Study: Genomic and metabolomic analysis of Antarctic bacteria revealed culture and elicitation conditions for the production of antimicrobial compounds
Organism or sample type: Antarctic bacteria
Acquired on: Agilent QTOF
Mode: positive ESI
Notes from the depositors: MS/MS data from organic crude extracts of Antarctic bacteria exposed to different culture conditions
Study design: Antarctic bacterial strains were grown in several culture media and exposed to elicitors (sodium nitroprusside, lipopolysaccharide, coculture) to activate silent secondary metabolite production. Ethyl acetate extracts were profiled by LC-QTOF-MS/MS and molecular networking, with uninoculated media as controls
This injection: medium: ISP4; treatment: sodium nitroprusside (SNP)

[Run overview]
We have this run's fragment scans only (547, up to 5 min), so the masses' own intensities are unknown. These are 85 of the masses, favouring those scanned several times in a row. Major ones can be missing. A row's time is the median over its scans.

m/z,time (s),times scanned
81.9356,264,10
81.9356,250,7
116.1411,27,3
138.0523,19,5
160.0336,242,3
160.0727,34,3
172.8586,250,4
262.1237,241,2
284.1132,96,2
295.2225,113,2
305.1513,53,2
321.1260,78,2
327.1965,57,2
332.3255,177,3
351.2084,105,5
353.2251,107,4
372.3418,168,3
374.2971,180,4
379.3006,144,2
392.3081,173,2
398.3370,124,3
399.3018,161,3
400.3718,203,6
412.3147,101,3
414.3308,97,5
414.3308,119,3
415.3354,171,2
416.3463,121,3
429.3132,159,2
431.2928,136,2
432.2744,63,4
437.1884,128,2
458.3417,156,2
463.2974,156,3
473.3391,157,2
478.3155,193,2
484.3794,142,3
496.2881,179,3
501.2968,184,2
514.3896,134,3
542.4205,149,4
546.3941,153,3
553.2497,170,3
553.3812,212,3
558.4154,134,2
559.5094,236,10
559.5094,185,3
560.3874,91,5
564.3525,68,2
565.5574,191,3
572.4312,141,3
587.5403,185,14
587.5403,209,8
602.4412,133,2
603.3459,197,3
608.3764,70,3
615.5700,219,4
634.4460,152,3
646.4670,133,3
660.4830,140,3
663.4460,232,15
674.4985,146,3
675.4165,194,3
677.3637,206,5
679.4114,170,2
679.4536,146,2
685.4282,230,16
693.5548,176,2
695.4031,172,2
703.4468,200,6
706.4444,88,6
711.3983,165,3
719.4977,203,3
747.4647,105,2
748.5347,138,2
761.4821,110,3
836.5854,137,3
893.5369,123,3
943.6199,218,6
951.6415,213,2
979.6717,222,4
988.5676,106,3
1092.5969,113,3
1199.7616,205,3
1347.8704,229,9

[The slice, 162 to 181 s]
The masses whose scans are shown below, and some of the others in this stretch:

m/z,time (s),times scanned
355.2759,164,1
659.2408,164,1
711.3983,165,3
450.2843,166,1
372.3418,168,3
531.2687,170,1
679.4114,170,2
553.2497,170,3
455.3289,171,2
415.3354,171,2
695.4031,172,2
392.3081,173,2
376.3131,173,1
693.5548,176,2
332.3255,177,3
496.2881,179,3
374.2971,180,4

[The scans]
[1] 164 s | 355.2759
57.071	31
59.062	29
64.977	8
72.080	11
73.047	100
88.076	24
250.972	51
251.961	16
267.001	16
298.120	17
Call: Reads as siloxane background ion. A better scan would help confirm this. (p = 0.93)

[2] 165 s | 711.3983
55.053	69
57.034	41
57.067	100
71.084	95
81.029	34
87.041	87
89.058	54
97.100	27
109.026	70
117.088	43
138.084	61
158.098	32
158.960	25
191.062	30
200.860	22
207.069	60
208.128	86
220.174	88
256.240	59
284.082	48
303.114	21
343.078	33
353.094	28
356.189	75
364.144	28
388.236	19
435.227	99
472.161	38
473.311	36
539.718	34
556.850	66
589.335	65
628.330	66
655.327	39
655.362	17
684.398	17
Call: Fragments with one fitting formula: 97.100 C7H13+, 89.058 C4H9O2+, 71.084 C5H11+, 57.034 C3H5O+, 55.053 C4H7+. Often a marker: 89.058 (polyethylene glycol unit); isomers are possible.

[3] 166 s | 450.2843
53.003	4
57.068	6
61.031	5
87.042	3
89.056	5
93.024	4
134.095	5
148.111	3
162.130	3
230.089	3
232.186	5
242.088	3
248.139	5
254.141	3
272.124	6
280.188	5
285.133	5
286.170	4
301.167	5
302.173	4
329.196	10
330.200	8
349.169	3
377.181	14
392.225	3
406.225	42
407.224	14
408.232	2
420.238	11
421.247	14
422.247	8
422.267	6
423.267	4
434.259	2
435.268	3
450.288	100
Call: Tentative composition C31H36N3+. A better scan would help confirm this.

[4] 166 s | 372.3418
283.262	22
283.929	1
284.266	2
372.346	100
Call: [M]+ of C22H46NO3; a weak lead is 2-hexadecanoyloxyethyl-(2-hydroxyethyl)-dimethylazanium, CCCCCCCCCCCCCCCC(=O)OCC[N+](C)(C)CCO or something close to it. A better scan would help confirm this. (p = 0.59).
Peak assignments:
372.346: precursor
283.262: C18H35O2+ (loss of C4H11NO)

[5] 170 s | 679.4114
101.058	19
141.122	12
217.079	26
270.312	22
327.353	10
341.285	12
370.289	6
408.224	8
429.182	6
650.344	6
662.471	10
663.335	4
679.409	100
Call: Tentative composition C39H60NaO8+. Another ion of the same compound would help confirm this.

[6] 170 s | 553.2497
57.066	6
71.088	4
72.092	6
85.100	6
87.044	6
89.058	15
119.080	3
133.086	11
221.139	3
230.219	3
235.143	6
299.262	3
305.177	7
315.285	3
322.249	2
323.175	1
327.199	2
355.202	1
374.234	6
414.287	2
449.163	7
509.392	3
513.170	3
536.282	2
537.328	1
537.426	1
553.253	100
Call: Fragments with one fitting formula: 119.080 C4H11N2O2+, 87.044 C4H7O2+, 85.100 C6H13+.

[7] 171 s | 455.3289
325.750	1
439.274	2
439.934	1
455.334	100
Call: Tentative composition C24H48NaO6+. A better scan would help confirm this.

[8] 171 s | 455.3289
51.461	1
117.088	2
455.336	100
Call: Tentative composition C24H48NaO6+. A better scan would help confirm this.

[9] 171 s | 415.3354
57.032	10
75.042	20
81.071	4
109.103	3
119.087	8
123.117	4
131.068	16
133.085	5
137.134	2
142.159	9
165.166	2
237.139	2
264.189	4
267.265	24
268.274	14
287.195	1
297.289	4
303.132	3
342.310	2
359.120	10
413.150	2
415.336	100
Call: Fragments with one fitting formula: 142.159 C9H20N+, 137.134 C10H17+, 123.117 C9H15+, 81.071 C6H9+, 75.042 C3H7O2+, 57.032 C3H5O+.

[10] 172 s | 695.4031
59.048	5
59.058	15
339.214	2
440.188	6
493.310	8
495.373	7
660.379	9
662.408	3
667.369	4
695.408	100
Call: Precursor loses C2H4 to 667.369. Fragments with one fitting formula: 59.048 C3H7O+.

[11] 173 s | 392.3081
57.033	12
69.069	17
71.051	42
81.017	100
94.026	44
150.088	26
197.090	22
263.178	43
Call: Fragments with one fitting formula: 69.069 C5H9+, 57.033 C3H5O+.

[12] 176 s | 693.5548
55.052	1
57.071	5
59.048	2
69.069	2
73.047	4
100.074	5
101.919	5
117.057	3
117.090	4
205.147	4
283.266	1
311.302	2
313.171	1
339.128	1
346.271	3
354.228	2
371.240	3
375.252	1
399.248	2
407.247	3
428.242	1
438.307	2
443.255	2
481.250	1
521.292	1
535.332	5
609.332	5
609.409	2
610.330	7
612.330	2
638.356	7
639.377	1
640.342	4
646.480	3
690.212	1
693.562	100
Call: Fragments with one fitting formula: 69.069 C5H9+, 59.048 C3H7O+, 57.071 C4H9+.

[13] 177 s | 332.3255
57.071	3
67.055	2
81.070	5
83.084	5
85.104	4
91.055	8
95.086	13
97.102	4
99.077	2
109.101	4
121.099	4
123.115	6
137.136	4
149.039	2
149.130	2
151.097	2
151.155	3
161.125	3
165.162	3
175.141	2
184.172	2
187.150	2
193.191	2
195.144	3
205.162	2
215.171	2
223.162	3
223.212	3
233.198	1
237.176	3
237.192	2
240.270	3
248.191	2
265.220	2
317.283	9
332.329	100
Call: Fragments with one fitting formula: 109.101 C8H13+, 97.102 C7H13+, 95.086 C7H11+, 83.084 C6H11+, 81.070 C6H9+, 67.055 C5H7+.

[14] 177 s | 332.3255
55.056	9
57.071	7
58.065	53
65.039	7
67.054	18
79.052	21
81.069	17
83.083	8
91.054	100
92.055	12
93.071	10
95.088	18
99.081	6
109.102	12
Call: [M]+ of C23H42N; a weak lead is Benzyl-dimethyl-tetradecylammonium, CCCCCCCCCCCCCC[N+](C)(C)Cc1ccccc1 or something close to it. (p = 0.53). Class: Benzene and substituted derivatives.
Peak assignments:
91.054: C7H7+
81.069: C6H9+
67.054: C5H7+
65.039: C5H5+
58.065: C3H8N+
57.071: C4H9+

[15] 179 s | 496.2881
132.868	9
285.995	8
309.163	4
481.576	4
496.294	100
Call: Tentative composition C28H44NNaO3P+. Another ion of the same compound would help confirm this.

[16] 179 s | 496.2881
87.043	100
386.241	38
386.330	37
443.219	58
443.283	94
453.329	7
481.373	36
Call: Tentative composition C28H44NNaO3P+. Another ion of the same compound would help confirm this.

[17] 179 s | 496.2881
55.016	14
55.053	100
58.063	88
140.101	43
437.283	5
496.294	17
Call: Tentative composition C28H44NNaO3P+. Another ion of the same compound would help confirm this. Much of the strong signal is not assigned to this ion.

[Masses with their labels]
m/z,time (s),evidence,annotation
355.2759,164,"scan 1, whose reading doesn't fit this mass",unknown
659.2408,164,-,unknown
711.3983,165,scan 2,unknown
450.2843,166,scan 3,tentatively C31H36N3+
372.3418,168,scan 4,"tentatively 2-hexadecanoyloxyethyl-(2-hydroxyethyl)-dimethylazanium or an isomer, C22H46NO3 [M]+"
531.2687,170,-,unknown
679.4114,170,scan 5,tentatively C39H60NaO8+
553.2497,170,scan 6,unknown
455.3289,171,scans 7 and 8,tentatively C24H48NaO6+
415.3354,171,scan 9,unknown
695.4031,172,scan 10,unknown
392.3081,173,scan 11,unknown
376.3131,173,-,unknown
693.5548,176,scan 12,unknown
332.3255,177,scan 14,"tentatively Benzyl-dimethyl-tetradecylammonium or an isomer, C23H42N [M]+, usually a lab contaminant"
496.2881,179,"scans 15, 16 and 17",tentatively C28H44NNaO3P+
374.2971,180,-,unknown